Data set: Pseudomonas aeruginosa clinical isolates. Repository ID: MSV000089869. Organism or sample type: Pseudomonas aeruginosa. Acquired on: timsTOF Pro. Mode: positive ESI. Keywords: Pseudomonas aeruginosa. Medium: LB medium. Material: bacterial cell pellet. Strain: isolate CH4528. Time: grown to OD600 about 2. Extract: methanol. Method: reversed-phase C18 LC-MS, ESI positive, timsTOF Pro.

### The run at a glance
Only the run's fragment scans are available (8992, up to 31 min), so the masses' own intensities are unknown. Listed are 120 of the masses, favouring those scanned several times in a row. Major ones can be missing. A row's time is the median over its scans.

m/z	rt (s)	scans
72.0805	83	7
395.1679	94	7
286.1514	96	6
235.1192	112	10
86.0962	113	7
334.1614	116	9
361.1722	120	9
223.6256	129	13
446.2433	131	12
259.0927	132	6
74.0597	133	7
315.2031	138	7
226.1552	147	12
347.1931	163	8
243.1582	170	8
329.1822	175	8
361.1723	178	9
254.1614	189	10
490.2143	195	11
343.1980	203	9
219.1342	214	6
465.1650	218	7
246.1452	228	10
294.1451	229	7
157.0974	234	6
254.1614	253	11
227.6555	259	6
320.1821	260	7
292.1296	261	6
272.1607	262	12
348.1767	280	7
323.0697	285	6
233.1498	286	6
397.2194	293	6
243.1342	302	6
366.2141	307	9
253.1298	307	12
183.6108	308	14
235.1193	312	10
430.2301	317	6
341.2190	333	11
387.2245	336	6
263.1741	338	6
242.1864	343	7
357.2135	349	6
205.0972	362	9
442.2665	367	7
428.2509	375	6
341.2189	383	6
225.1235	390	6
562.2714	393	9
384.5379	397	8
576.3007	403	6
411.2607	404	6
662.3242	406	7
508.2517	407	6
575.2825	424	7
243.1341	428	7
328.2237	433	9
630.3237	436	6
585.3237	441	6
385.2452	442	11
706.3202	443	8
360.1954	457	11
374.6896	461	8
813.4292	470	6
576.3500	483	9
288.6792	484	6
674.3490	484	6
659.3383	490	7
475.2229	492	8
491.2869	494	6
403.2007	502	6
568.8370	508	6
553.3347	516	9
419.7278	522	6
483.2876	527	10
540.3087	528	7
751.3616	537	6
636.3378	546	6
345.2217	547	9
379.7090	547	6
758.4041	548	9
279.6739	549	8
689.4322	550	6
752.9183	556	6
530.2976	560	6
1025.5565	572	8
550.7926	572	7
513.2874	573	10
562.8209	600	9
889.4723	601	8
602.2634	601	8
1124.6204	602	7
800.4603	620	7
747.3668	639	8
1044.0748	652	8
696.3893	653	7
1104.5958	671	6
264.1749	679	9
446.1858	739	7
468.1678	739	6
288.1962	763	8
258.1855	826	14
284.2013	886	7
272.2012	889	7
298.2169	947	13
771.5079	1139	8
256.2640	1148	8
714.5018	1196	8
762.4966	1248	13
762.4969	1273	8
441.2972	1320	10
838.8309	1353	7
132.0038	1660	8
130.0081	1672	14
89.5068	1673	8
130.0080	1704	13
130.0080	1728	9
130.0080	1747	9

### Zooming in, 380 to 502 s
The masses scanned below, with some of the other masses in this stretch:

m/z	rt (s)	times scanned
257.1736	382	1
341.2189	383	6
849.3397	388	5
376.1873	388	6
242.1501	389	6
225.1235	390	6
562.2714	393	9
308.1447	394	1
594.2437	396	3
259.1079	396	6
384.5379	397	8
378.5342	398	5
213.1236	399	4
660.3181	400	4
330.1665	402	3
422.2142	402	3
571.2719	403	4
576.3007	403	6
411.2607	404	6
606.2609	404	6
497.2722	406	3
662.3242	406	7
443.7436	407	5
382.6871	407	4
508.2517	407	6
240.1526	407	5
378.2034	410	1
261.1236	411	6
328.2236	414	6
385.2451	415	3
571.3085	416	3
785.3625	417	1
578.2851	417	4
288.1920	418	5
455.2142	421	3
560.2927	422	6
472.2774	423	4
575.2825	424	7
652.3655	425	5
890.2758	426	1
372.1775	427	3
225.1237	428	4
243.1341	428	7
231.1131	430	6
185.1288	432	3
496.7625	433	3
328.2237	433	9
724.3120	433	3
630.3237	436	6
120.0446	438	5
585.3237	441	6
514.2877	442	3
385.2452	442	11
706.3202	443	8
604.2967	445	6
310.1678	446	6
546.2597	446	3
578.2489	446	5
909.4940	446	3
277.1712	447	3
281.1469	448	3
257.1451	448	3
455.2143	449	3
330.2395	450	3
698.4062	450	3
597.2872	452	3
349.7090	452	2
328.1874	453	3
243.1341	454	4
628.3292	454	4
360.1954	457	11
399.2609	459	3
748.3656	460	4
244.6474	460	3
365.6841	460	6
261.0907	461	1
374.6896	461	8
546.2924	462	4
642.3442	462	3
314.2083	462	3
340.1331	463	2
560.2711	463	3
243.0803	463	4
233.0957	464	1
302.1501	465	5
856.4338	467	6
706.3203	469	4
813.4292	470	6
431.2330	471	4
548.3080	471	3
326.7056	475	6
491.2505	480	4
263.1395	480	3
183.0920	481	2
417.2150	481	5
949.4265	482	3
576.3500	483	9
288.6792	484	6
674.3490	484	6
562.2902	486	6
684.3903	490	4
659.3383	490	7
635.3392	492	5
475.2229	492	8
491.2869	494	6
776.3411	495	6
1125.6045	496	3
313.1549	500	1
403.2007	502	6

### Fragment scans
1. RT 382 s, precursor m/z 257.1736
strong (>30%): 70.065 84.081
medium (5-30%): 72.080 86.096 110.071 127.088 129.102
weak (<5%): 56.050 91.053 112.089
By mass alone: 86.096 C5H12N+, 84.081 C5H10N+, 72.080 C4H10N+, 70.065 C4H8N+. Possible markers: 86.096 (leucine or isoleucine immonium), 84.081 (lysine or pipecolate immonium), 70.065 (proline immonium). No formula scored well. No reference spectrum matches.

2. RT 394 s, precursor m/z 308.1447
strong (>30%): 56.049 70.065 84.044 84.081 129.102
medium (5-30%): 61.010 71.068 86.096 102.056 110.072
By mass alone: 129.102 C6H13N2O+, 86.096 C5H12N+, 84.081 C5H10N+, 84.044 C4H6NO+, 70.065 C4H8N+, 56.049 C3H6N+. Possible markers: 86.096 (leucine or isoleucine immonium), 84.081 (lysine or pipecolate immonium), 84.044 (glutamate or glutamine fragment). No formula scored well. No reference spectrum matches.

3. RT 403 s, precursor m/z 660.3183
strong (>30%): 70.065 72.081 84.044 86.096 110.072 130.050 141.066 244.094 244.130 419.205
C27H46N7O12+; most likely C27H45N7O12 as [M+H]+. No structure assigned. This scan alone may not settle the call.
Peaks: 244.094 C10H10N7O+ | 141.066 C6H9N2O2+ | 130.050 C5H8NO3+ | 110.072 C5H8N3+ | 86.096 C5H12N+ | 84.044 C4H6NO+ | 72.081 C4H10N+ | 70.065 C4H8N+
Candidates for C27H45N7O12 [M+H]+, with the chance of each: CCC(C)C(N)C(=O)NCC(=O)NC(C(=O)NC(CC(=O)O)C(=O)NC(CCC(N)=O)C(=O)NC(CCC(=O)O)C(=O)O)C(C)C (in silico), p=0.17 | other, p=0.83

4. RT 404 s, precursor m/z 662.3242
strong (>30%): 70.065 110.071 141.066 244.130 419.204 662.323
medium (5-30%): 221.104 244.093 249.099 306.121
Best ion formula, uncertain: C29H44N9O9+. Likely class: Polypeptides.
Peaks: 249.099 C11H13N4O3+ | 244.130 C10H18N3O4+ | 244.093 C9H14N3O5+ | 221.104 C10H13N4O2+ | 141.066 C6H9N2O2+ | 110.071 C5H8N3+ | 70.065 C4H8N+

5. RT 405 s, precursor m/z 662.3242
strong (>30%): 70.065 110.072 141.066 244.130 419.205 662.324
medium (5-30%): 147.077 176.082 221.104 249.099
Best ion formula, uncertain: C29H44N9O9+. Likely class: Polypeptides.
Peaks: 419.205 C19H27N6O5+ | 249.099 C11H13N4O3+ | 244.130 C10H18N3O4+ | 221.104 C10H13N4O2+ | 176.082 C9H10N3O+ | 147.077 C5H11N2O3+ | 141.066 C6H9N2O2+ | 110.072 C5H8N3+ | 70.065 C4H8N+

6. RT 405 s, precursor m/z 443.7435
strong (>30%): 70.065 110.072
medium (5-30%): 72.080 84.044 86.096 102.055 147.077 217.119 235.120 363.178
By mass alone: 147.077 C5H11N2O3+, 110.072 C5H8N3+, 102.055 C4H8NO2+, 86.096 C5H12N+, 84.044 C4H6NO+, 72.080 C4H10N+, 70.065 C4H8N+. Possible markers: 110.072 (histidine immonium), 86.096 (leucine or isoleucine immonium), 84.044 (glutamate or glutamine fragment). No formula scored well. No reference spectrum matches.

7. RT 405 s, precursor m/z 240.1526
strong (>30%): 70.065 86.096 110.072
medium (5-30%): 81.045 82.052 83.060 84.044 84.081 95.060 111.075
By mass alone: 110.072 C5H8N3+, 95.060 C5H7N2+, 86.096 C5H12N+, 84.081 C5H10N+, 83.060 C4H7N2+, 81.045 C4H5N2+, 70.065 C4H8N+. Possible markers: 110.072 (histidine immonium), 86.096 (leucine or isoleucine immonium), 70.065 (proline immonium). Formula candidates: C12H22N3S+ 0.09. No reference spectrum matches.

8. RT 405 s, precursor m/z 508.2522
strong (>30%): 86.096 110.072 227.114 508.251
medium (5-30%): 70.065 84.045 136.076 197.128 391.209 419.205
C22H34N7O7+; most likely C22H33N7O7 as [M+H]+. No structure assigned.
Peaks: 508.251 C22H34N7O7+ (precursor) | 419.205 C19H27N6O5+ (C3H7NO2 lost) | 391.209 C18H27N6O4+ | 227.114 C9H15N4O3+ | 197.128 C10H17N2O2+ | 136.076 C8H10NO+ | 110.072 C5H8N3+ | 86.096 C5H12N+ | 84.045 C4H6NO+ | 70.065 C4H8N+
Candidates for C22H33N7O7 [M+H]+, with the chance of each: CCC(C)C(NC(=O)CNC(=O)C1CCC(=O)N1)C(=O)NC(Cc1cnc[nH]1)C(=O)NC(C)C(=O)O (in silico), p=0.09 | CC(C)CC(NC(=O)CNC(=O)C1CCC(=O)N1)C(=O)NC(Cc1cnc[nH]1)C(=O)NC(C)C(=O)O (in silico), p=0.03 | other, p=0.88

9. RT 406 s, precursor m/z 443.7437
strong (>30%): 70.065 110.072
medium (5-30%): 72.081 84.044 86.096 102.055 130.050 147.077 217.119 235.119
By mass alone: 147.077 C5H11N2O3+, 130.050 C5H8NO3+, 102.055 C4H8NO2+, 86.096 C5H12N+, 84.044 C4H6NO+, 72.081 C4H10N+, 70.065 C4H8N+. Possible markers: 86.096 (leucine or isoleucine immonium), 84.044 (glutamate or glutamine fragment), 70.065 (proline immonium). No formula scored well. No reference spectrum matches.

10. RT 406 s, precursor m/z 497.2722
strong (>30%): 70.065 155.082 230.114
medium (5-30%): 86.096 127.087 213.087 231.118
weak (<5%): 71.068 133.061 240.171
Tentatively CCC(C)C(NC(=O)C1CCCN1C(=O)CN)C(=O)N1CCCC1C(=O)NC(CC(N)=O)C(=O)O or a related isomer (C22H36N6O7, [M+H]+). Likely class: Polypeptides.
Peaks: 230.114 C9H16N3O4+ | 213.087 C9H13N2O4+ | 155.082 C7H11N2O2+ | 133.061 C4H9N2O3+ | 127.087 C6H11N2O+ | 86.096 C5H12N+ | 70.065 C4H8N+
Candidates for C22H36N6O7 [M+H]+, with the chance of each: CCC(C)C(NC(=O)C1CCCN1C(=O)CN)C(=O)N1CCCC1C(=O)NC(CC(N)=O)C(=O)O, p=0.20 | CC(C)CC(NC(=O)C1CCCN1C(=O)CN)C(=O)N1CCCC1C(=O)NC(CC(N)=O)C(=O)O (in silico), p=0.06 | other, p=0.74

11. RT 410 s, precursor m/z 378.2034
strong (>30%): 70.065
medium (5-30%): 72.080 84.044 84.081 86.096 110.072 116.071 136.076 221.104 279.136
Best ion formula, uncertain: C19H28N3O5+. This scan alone may not settle the call.
Peaks: 136.076 C8H10NO+ | 116.071 C5H10NO2+ | 110.072 C5H8N3+ | 86.096 C5H12N+ | 84.081 C5H10N+ | 84.044 C4H6NO+ | 72.080 C4H10N+ | 70.065 C4H8N+
Candidates for C19H27N3O5 [M+H]+, with the chance of each: Val-Tyr-Pro, CC(C)C(N)C(=O)NC(Cc1ccc(O)cc1)C(=O)N1CCCC1C(=O)O, p=0.17 | Tyr-Val-Pro, CC(C)C(NC(=O)C(N)Cc1ccc(O)cc1)C(=O)N1CCCC1C(=O)O, p=0.12 | other, p=0.71

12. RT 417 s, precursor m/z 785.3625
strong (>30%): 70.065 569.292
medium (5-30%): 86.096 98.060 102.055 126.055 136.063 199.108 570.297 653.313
By mass alone: 126.055 C6H8NO2+, 102.055 C4H8NO2+, 98.060 C5H8NO+, 86.096 C5H12N+, 70.065 C4H8N+. Possible markers: 86.096 (leucine or isoleucine immonium), 70.065 (proline immonium). No formula scored well. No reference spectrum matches.

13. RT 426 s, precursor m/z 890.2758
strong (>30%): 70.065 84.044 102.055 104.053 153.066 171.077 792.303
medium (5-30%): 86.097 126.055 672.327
By mass alone: 171.077 C7H11N2O3+, 153.066 C7H9N2O2+, 126.055 C6H8NO2+, 102.055 C4H8NO2+, 86.097 C5H12N+, 84.044 C4H6NO+, 70.065 C4H8N+. Possible markers: 86.097 (leucine or isoleucine immonium), 84.044 (glutamate or glutamine fragment), 70.065 (proline immonium). No formula scored well. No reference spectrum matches.

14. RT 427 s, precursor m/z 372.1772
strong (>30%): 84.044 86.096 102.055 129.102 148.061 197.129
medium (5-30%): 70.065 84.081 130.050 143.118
C16H26N3O7+; most likely C16H25N3O7 as [M+H]+. No structure assigned. Likely class: Polypeptides.
Peaks: 197.129 C10H17N2O2+ | 148.061 C5H10NO4+ | 143.118 C7H15N2O+ | 130.050 C5H8NO3+ | 129.102 C6H13N2O+ | 102.055 C4H8NO2+ | 86.096 C5H12N+ | 84.081 C5H10N+ | 84.044 C4H6NO+ | 70.065 C4H8N+
Candidates, with the chance of each: CC(C)CC(NC(=O)C1CCC(=O)N1)C(=O)NC(CCC(=O)O)C(=O)O as [M+H]+ (in silico), p=0.15 | Glu-Leu-Glu, CC(C)CC(NC(=O)C(N)CCC(=O)O)C(=O)NC(CCC(=O)O)C(=O)O as [M+H-H2O]+, p=0.10 | other, p=0.75

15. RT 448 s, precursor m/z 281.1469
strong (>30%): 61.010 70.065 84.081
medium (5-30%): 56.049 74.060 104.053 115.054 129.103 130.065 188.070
By mass alone: 84.081 C5H10N+, 74.060 C3H8NO+, 70.065 C4H8N+, 56.049 C3H6N+. Possible markers: 84.081 (lysine or pipecolate immonium), 70.065 (proline immonium). No formula scored well. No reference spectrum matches.

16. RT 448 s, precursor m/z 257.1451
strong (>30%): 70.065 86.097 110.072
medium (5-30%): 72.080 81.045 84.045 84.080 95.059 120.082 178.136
By mass alone: 110.072 C5H8N3+, 86.097 C5H12N+. Possible markers: 110.072 (histidine immonium), 86.097 (leucine or isoleucine immonium). No formula scored well. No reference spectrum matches.

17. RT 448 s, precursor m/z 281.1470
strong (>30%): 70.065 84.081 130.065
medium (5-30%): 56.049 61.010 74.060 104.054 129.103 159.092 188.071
Best ion formula, uncertain: C12H22N2NaO4+. This ion alone may not settle the call.
Peaks: 159.092 C10H11N2+ | 130.065 C9H8N+ | 129.103 C6H13N2O+ | 84.081 C5H10N+ | 74.060 C3H8NO+ | 70.065 C4H8N+ | 56.049 C3H6N+

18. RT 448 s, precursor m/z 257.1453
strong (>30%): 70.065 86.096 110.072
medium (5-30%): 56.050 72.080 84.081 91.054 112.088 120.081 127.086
By mass alone: 110.072 C5H8N3+, 84.081 C5H10N+, 72.080 C4H10N+, 70.065 C4H8N+, 56.050 C3H6N+. Possible markers: 110.072 (histidine immonium), 70.065 (proline immonium). No formula scored well. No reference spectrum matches.

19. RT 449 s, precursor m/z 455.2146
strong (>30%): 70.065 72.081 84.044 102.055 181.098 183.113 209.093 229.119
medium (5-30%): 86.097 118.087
C20H31N4O8+; most likely C20H30N4O8 as [M+H]+. No structure assigned. Likely class: Polypeptides.
Peaks: 229.119 C10H17N2O4+ | 209.093 C10H13N2O3+ | 183.113 C9H15N2O2+ | 181.098 C9H13N2O2+ | 118.087 C5H12NO2+ | 102.055 C4H8NO2+ | 86.097 C5H12N+ | 84.044 C4H6NO+ | 72.081 C4H10N+ | 70.065 C4H8N+
Candidates for C20H32N4O9 [M+H-H2O]+, with the chance of each: CC(C)C(NC(=O)C(CCC(=O)O)NC(=O)C1CCCN1C(=O)C(N)CCC(=O)O)C(=O)O (in silico), p=0.10 | other, p=0.90

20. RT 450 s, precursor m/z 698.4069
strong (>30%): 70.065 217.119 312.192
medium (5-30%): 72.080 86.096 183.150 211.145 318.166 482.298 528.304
C32H56N7O10+; most likely C32H55N7O10 as [M+H]+. No structure assigned.
Peaks: 528.304 C24H42N5O8+ | 318.166 C13H24N3O6+ | 211.145 C11H19N2O2+ | 183.150 C10H19N2O+ | 86.096 C5H12N+ | 72.080 C4H10N+ | 70.065 C4H8N+

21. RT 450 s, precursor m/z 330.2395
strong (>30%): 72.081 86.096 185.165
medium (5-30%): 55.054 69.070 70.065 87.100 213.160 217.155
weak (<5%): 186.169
C16H32N3O4+; most likely C16H31N3O4 as [M+H]+. No structure assigned.
Peaks: 217.155 C10H21N2O3+ | 213.160 C11H21N2O2+ | 185.165 C10H21N2O+ | 86.096 C5H12N+ | 72.081 C4H10N+ | 70.065 C4H8N+ | 69.070 C5H9+ | 55.054 C4H7+
Candidates for C16H31N3O4 [M+H]+, with the chance of each: Leu-Val-Val, CC(C)CC(N)C(=O)NC(C(=O)NC(C(=O)O)C(C)C)C(C)C, p=0.11 | Ile-Val-Val, CCC(C)C(N)C(=O)NC(C(=O)NC(C(=O)O)C(C)C)C(C)C, p=0.05 | Val-Ile-Val, CCC(C)C(NC(=O)C(N)C(C)C)C(=O)NC(C(=O)O)C(C)C, p=0.05 | Val-Leu-Val, CC(C)CC(NC(=O)C(N)C(C)C)C(=O)NC(C(=O)O)C(C)C, p=0.03 | other, p=0.76

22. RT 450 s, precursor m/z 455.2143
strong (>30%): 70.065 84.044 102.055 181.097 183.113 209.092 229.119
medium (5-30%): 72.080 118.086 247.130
C20H31N4O8+; most likely C20H30N4O8 as [M+H]+. No structure assigned. Likely class: Polypeptides.
Peaks: 247.130 C10H19N2O5+ | 229.119 C10H17N2O4+ | 209.092 C10H13N2O3+ | 183.113 C9H15N2O2+ | 181.097 C9H13N2O2+ | 118.086 C5H12NO2+ | 102.055 C4H8NO2+ | 84.044 C4H6NO+ | 72.080 C4H10N+ | 70.065 C4H8N+
Candidates for C20H32N4O9 [M+H-H2O]+, with the chance of each: CC(C)C(NC(=O)C(CCC(=O)O)NC(=O)C1CCCN1C(=O)C(N)CCC(=O)O)C(=O)O (in silico), p=0.10 | other, p=0.90

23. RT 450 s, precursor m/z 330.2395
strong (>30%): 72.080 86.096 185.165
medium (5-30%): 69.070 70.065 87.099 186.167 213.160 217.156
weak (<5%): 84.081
C16H32N3O4+; most likely C16H31N3O4 as [M+H]+. No structure assigned.
Peaks: 217.156 C10H21N2O3+ | 213.160 C11H21N2O2+ | 185.165 C10H21N2O+ | 86.096 C5H12N+ | 84.081 C5H10N+ | 72.080 C4H10N+ | 70.065 C4H8N+ | 69.070 C5H9+
Candidates for C16H31N3O4 [M+H]+, with the chance of each: Leu-Val-Val, CC(C)CC(N)C(=O)NC(C(=O)NC(C(=O)O)C(C)C)C(C)C, p=0.11 | Ile-Val-Val, CCC(C)C(N)C(=O)NC(C(=O)NC(C(=O)O)C(C)C)C(C)C, p=0.05 | Val-Ile-Val, CCC(C)C(NC(=O)C(N)C(C)C)C(=O)NC(C(=O)O)C(C)C, p=0.05 | Val-Leu-Val, CC(C)CC(NC(=O)C(N)C(C)C)C(=O)NC(C(=O)O)C(C)C, p=0.03 | other, p=0.76

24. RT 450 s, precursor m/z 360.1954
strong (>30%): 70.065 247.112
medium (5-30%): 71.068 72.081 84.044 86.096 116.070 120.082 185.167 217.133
C16H30N3O4S+; most likely C16H29N3O4S as [M+H]+. No structure assigned.
Peaks: 247.112 C10H19N2O3S+ | 120.082 C8H10N+ | 116.070 C5H10NO2+ | 86.096 C5H12N+ | 84.044 C4H6NO+ | 72.081 C4H10N+ | 70.065 C4H8N+

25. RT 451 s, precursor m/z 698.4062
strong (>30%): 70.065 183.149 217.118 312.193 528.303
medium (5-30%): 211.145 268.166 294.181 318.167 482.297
C32H56N7O10+; most likely C32H55N7O10 as [M+H]+. No structure assigned.
Peaks: 528.303 C24H42N5O8+ | 294.181 C15H24N3O3+ | 268.166 C13H22N3O3+ | 217.118 C9H17N2O4+ | 211.145 C11H19N2O2+ | 183.149 C10H19N2O+ | 70.065 C4H8N+

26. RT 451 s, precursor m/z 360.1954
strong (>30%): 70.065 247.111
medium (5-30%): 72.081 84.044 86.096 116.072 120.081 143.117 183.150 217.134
C16H30N3O4S+; most likely C16H29N3O4S as [M+H]+. No structure assigned.
Peaks: 247.111 C10H19N2O3S+ | 217.134 C13H17N2O+ | 183.150 C10H19N2O+ | 120.081 C8H10N+ | 86.096 C5H12N+ | 84.044 C4H6NO+ | 72.081 C4H10N+ | 70.065 C4H8N+

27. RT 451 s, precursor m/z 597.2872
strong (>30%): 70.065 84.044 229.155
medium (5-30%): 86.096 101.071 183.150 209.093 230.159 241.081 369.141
C26H41N6O10+; most likely C26H40N6O10 as [M+H]+. No structure assigned.
Peaks: 369.141 C15H21N4O7+ | 229.155 C11H21N2O3+ | 209.093 C10H13N2O3+ | 183.150 C10H19N2O+ | 101.071 C4H9N2O+ | 86.096 C5H12N+ | 84.044 C4H6NO+ | 70.065 C4H8N+

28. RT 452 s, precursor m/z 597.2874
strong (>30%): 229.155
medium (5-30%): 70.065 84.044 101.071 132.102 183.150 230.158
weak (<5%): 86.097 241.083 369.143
C26H41N6O10+; most likely C26H40N6O10 as [M+H]+. No structure assigned.
Peaks: 229.155 C11H21N2O3+ | 183.150 C10H19N2O+ | 132.102 C6H14NO2+ | 101.071 C4H9N2O+ | 86.097 C5H12N+ | 84.044 C4H6NO+ | 70.065 C4H8N+

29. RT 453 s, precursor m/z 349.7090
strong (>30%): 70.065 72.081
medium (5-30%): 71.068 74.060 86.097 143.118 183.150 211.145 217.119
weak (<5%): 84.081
By mass alone: 143.118 C7H15N2O+, 86.097 C5H12N+, 74.060 C3H8NO+, 72.081 C4H10N+, 70.065 C4H8N+. Possible markers: 86.097 (leucine or isoleucine immonium), 70.065 (proline immonium). No formula scored well. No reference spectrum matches.

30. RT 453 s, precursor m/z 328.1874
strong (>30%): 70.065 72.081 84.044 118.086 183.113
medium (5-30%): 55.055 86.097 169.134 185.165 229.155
C15H26N3O5+; most likely C15H25N3O5 as [M+H]+. No structure assigned.
Peaks: 229.155 C11H21N2O3+ (C4H5NO2 lost) | 185.165 C10H21N2O+ | 183.113 C9H15N2O2+ | 169.134 C9H17N2O+ | 118.086 C5H12NO2+ | 86.097 C5H12N+ | 84.044 C4H6NO+ | 72.081 C4H10N+ | 70.065 C4H8N+ | 55.055 C4H7+
Candidates, with the chance of each: CC(C)C(NC(=O)C(NC(=O)C1CCC(=O)N1)C(C)C)C(=O)O as [M+H]+ (in silico), p=0.16 | Glu-Val-Val, CC(C)C(NC(=O)C(NC(=O)C(N)CCC(=O)O)C(C)C)C(=O)O as [M+H-H2O]+, p=0.10 | other, p=0.74

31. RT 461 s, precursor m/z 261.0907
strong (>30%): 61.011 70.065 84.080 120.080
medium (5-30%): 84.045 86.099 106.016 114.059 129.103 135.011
Best ion formula, uncertain: C10H17N2O4S+. This ion alone may not settle the call.
Peaks: 135.011 C4H7O3S+ | 129.103 C6H13N2O+ | 120.080 C8H10N+ | 84.080 C5H10N+ | 84.045 C4H6NO+ | 70.065 C4H8N+ | 61.011 C2H5S+

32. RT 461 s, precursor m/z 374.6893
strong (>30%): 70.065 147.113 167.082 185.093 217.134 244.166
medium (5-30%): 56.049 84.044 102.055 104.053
By mass alone: 167.082 C8H11N2O2+, 147.113 C6H15N2O2+, 102.055 C4H8NO2+, 84.044 C4H6NO+, 70.065 C4H8N+, 56.049 C3H6N+. Possible markers: 84.044 (glutamate or glutamine fragment), 70.065 (proline immonium). No formula scored well. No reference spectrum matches.

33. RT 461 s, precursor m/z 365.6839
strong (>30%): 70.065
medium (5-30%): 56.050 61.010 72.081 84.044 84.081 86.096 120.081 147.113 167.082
By mass alone: 147.113 C6H15N2O2+, 120.081 C8H10N+, 86.096 C5H12N+, 84.081 C5H10N+, 84.044 C4H6NO+, 72.081 C4H10N+, 70.065 C4H8N+, 56.050 C3H6N+. Possible markers: 70.065 (proline immonium). No formula scored well. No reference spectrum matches.

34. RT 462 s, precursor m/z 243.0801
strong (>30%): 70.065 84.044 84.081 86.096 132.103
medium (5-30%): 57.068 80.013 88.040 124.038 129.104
C10H15N2O3S+; most likely C10H14N2O3S as [M+H]+. No structure assigned. This scan alone may not settle the call.
Peaks: 88.040 C3H6NO2+ | 86.096 C5H12N+ | 84.081 C5H10N+ | 84.044 C4H6NO+ | 80.013 C4H2NO+ | 70.065 C4H8N+

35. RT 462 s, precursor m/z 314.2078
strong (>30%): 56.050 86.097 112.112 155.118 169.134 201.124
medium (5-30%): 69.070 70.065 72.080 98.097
Best ion formula, uncertain: C15H28N3O4+.
Peaks: 201.124 C9H17N2O3+ | 169.134 C9H17N2O+ | 155.118 C8H15N2O+ | 112.112 C7H14N+ | 98.097 C6H12N+ | 86.097 C5H12N+ | 72.080 C4H10N+ | 70.065 C4H8N+ | 69.070 C5H9+ | 56.050 C3H6N+

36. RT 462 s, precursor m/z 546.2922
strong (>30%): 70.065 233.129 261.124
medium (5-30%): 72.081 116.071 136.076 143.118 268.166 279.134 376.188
Tentatively CC(N)C(=O)NC(C(=O)N1CCCC1C(=O)NC(Cc1ccc(O)cc1)C(=O)N1CCCC1C(=O)O)C(C)C or a related isomer (C27H39N5O7, [M+H]+). Likely class: Polypeptides.
Peaks: 376.188 C19H26N3O5+ | 279.134 C14H19N2O4+ | 268.166 C13H22N3O3+ | 261.124 C14H17N2O3+ | 233.129 C13H17N2O2+ | 143.118 C7H15N2O+ | 136.076 C8H10NO+ | 116.071 C5H10NO2+ | 72.081 C4H10N+ | 70.065 C4H8N+

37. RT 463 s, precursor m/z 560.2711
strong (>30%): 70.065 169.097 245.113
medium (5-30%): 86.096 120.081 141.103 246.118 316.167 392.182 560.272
Likely CC(N)C(=O)N1CCCC1C(=O)NC(Cc1ccccc1)C(=O)N1CCCC1C(=O)NC(CCC(=O)O)C(=O)O or a close isomer (C27H37N5O8, [M+H]+).
Peaks: 560.272 C27H38N5O8+ (precursor) | 392.182 C19H26N3O6+ | 245.113 C10H17N2O5+ | 169.097 C8H13N2O2+ | 141.103 C7H13N2O+ | 120.081 C8H10N+ | 86.096 C5H12N+ | 70.065 C4H8N+

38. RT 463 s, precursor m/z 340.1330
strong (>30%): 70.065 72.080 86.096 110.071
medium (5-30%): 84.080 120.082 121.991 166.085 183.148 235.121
Best ion formula, uncertain: C15H22N3O4S+. This scan alone may not settle the call.
Peaks: 235.121 C13H17NO3+• | 121.991 C2H4NO3S+ | 110.071 C5H8N3+ | 86.096 C5H12N+ | 84.080 C5H10N+ | 72.080 C4H10N+ | 70.065 C4H8N+

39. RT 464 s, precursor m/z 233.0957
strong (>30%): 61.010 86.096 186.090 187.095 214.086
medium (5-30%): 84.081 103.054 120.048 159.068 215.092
Best ion formula, uncertain: C9H17N2O3S+. This spectrum alone may not be enough to confirm it.

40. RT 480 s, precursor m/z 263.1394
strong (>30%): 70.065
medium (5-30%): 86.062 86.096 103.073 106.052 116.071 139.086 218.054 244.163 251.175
C14H19N2O3+; most likely C14H18N2O3 as [M+H]+. No structure assigned. Likely class: Carboxylic acids and derivatives.
Peaks: 139.086 C7H11N2O+ | 116.071 C5H10NO2+ | 86.096 C5H12N+ | 70.065 C4H8N+

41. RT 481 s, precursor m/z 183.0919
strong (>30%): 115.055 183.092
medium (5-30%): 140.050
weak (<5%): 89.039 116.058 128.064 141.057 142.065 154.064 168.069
[M+H]+ of C12H10N2, probably Harman, Cc1nccc2c1[nH]c1ccccc12.
Peaks: 183.092 C12H11N2+ (precursor) | 142.065 C10H8N+ (C2H3N lost) | 140.050 C10H6N+ (C2H5N lost) | 115.055 C9H7+ (C3H4N2 lost) | 89.039 C7H5+ (C5H6N2 lost)
Candidates for C12H10N2 [M+H]+, with the chance of each: Harman, Cc1nccc2c1[nH]c1ccccc12, p=0.81 | other, p=0.19

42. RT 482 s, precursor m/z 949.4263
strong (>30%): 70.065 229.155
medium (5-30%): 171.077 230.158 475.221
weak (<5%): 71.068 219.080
By mass alone: 171.077 C7H11N2O3+, 70.065 C4H8N+. Possible markers: 70.065 (proline immonium). No formula scored well. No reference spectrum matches.

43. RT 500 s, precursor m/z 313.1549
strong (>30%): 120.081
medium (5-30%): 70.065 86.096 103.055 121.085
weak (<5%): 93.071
Likely Phe-Phe, NC(Cc1ccccc1)C(=O)NC(Cc1ccccc1)C(=O)O or a close isomer (C18H20N2O3, [M+H]+). Likely class: Carboxylic acids and derivatives.
Peaks: 120.081 C8H10N+ | 103.055 C8H7+ | 86.096 C5H12N+ | 70.065 C4H8N+

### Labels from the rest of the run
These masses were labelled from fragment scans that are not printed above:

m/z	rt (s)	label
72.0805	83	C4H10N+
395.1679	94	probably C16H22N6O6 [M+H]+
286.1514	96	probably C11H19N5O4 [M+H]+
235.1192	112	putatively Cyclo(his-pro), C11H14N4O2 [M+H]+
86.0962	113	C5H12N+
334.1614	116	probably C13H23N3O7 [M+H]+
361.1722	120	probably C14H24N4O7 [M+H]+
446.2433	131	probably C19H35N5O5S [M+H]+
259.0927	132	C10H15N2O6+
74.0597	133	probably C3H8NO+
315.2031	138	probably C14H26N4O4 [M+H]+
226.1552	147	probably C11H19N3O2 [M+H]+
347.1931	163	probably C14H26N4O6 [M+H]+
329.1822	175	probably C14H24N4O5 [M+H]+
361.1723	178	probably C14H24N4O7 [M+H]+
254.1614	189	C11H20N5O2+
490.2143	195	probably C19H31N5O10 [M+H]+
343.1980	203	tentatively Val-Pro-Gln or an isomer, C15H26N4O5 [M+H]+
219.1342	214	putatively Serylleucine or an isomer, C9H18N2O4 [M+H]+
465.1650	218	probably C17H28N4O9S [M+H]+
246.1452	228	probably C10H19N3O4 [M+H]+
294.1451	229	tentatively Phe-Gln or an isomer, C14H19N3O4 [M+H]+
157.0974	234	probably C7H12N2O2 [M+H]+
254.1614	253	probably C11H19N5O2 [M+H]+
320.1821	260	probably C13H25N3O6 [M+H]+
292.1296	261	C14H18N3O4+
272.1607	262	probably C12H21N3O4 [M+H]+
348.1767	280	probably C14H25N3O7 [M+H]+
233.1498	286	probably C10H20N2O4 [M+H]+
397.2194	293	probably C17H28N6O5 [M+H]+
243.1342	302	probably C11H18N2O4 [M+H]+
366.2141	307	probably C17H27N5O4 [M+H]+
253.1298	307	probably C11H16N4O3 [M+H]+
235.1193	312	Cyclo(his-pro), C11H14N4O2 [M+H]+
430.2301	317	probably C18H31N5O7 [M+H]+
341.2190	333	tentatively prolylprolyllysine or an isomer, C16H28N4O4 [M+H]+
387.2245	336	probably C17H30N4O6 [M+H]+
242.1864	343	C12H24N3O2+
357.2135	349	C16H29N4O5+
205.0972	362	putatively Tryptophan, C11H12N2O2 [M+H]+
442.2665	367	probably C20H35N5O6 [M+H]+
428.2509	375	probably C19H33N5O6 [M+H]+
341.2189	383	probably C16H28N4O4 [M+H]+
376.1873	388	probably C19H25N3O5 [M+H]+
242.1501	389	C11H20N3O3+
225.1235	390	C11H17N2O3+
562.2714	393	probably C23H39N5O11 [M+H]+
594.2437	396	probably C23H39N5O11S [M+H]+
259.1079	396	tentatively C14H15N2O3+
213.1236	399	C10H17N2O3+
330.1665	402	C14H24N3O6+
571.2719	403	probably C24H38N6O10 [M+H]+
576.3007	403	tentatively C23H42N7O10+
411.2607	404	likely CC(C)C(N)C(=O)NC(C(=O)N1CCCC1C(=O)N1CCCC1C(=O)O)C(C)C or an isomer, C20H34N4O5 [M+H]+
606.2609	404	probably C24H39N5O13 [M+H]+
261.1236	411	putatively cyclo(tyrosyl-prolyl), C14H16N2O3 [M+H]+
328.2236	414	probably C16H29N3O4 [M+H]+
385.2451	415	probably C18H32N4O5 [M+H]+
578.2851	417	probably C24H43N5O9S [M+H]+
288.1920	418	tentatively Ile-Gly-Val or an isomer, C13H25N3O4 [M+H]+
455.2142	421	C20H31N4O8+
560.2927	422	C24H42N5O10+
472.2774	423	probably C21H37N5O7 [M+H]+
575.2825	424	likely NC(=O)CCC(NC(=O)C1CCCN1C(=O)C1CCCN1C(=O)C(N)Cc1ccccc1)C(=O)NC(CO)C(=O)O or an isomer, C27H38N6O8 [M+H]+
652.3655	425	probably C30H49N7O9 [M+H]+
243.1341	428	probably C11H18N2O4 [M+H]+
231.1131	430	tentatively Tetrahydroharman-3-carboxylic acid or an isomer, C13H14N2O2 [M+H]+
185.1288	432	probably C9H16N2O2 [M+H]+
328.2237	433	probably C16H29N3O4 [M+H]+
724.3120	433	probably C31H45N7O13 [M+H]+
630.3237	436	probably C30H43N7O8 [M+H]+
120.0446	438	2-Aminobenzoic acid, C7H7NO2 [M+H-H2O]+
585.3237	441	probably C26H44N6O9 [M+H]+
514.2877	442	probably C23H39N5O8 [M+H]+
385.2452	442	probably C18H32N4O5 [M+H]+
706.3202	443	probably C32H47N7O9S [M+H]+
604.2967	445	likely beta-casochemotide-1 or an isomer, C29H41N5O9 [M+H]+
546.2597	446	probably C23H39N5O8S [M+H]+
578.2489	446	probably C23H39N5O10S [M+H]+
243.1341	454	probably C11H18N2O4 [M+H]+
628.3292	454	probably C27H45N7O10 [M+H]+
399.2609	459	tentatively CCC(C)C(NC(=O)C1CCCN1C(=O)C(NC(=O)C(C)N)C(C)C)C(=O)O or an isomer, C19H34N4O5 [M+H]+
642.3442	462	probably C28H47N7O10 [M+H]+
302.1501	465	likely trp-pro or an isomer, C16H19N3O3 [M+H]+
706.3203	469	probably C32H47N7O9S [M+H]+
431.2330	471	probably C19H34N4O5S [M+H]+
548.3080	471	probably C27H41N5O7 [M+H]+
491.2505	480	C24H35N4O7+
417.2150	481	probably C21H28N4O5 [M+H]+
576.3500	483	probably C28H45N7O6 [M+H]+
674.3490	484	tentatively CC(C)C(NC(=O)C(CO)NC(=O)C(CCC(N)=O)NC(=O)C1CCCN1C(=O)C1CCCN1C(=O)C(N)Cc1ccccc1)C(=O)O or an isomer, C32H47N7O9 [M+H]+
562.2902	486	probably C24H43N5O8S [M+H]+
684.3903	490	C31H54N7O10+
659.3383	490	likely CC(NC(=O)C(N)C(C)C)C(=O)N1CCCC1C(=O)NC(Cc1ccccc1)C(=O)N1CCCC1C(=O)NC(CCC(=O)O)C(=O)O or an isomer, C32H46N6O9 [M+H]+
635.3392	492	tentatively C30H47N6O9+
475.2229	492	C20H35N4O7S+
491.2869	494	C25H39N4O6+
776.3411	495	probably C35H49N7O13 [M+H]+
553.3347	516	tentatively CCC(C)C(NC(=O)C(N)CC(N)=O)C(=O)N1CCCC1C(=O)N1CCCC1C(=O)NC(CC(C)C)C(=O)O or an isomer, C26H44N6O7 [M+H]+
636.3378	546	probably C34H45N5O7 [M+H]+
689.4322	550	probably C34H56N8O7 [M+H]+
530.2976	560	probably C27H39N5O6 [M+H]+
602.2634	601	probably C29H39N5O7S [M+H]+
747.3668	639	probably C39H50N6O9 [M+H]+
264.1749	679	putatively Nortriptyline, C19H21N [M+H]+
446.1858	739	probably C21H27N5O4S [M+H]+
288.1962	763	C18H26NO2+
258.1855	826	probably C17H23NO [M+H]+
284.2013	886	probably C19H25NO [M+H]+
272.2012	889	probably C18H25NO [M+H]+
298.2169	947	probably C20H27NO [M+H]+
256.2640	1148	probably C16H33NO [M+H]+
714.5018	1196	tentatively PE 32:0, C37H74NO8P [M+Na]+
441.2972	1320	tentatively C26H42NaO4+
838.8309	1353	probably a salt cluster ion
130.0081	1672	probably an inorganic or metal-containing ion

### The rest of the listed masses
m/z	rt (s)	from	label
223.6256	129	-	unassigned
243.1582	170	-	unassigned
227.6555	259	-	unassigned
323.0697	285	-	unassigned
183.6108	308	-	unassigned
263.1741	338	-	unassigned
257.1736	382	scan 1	unassigned
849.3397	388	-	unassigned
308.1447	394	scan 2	unassigned
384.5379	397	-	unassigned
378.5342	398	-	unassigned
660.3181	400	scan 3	probably C27H45N7O12 [M+H]+
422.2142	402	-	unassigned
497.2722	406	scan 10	tentatively CCC(C)C(NC(=O)C1CCCN1C(=O)CN)C(=O)N1CCCC1C(=O)NC(CC(N)=O)C(=O)O or an isomer, C22H36N6O7 [M+H]+
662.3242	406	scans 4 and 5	tentatively C29H44N9O9+
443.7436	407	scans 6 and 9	unassigned
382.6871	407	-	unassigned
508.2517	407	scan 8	probably C22H33N7O7 [M+H]+
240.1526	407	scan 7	unassigned
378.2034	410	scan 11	tentatively C19H28N3O5+
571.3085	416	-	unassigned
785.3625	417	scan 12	unassigned
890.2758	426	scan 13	unassigned
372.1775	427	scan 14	probably C16H25N3O7 [M+H]+
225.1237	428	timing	probably [M+H-H2O]+ of the molecule that gives 243.1341 (C11H18N2O4)
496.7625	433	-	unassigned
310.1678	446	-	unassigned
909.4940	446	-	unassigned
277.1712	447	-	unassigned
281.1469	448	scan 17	tentatively C12H22N2NaO4+
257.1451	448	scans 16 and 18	unassigned
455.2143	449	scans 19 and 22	probably C20H30N4O8 [M+H]+
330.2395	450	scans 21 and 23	probably C16H31N3O4 [M+H]+
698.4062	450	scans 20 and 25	probably C32H55N7O10 [M+H]+
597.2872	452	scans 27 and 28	probably C26H40N6O10 [M+H]+
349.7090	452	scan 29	unassigned
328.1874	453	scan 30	probably C15H25N3O5 [M+H]+
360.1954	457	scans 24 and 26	probably C16H29N3O4S [M+H]+
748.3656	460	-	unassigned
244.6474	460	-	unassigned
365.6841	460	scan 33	unassigned
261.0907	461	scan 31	tentatively C10H17N2O4S+
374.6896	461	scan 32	unassigned
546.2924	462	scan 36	tentatively CC(N)C(=O)NC(C(=O)N1CCCC1C(=O)NC(Cc1ccc(O)cc1)C(=O)N1CCCC1C(=O)O)C(C)C or an isomer, C27H39N5O7 [M+H]+
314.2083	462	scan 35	tentatively C15H28N3O4+
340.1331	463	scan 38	tentatively C15H22N3O4S+
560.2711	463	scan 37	likely CC(N)C(=O)N1CCCC1C(=O)NC(Cc1ccccc1)C(=O)N1CCCC1C(=O)NC(CCC(=O)O)C(=O)O or an isomer, C27H37N5O8 [M+H]+
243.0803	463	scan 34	probably C10H14N2O3S [M+H]+
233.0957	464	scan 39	tentatively C9H17N2O3S+
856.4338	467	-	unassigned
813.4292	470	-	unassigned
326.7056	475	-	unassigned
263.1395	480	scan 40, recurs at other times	probably C14H18N2O3 [M+H]+ (perhaps background, or a peak's tail)
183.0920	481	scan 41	likely Harman, C12H10N2 [M+H]+
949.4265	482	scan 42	unassigned
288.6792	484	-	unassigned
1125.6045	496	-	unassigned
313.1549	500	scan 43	likely Phe-Phe or an isomer, C18H20N2O3 [M+H]+
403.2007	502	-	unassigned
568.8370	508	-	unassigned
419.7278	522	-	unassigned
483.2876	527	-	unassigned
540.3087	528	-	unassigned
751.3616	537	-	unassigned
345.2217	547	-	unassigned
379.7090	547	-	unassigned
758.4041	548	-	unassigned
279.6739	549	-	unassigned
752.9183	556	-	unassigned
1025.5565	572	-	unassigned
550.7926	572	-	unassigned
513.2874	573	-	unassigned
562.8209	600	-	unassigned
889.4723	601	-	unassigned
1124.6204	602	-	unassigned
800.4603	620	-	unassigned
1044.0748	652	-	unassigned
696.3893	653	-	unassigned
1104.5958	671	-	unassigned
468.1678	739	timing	probably [M+Na]+ of the molecule that gives 446.1858 (C21H27N5O4S)
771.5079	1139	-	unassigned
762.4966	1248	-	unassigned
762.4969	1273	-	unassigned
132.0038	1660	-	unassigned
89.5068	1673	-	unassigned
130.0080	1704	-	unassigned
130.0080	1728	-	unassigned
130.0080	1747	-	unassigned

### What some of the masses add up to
- At 428 s, 2 masses probably come from one molecule, C11H18N2O4: 243.1341 [M+H]+ and 225.1237 [M+H-H2O]+.
- At 739 s, 2 masses probably come from one molecule, C21H27N5O4S: 446.1858 [M+H]+ and 468.1678 [M+Na]+.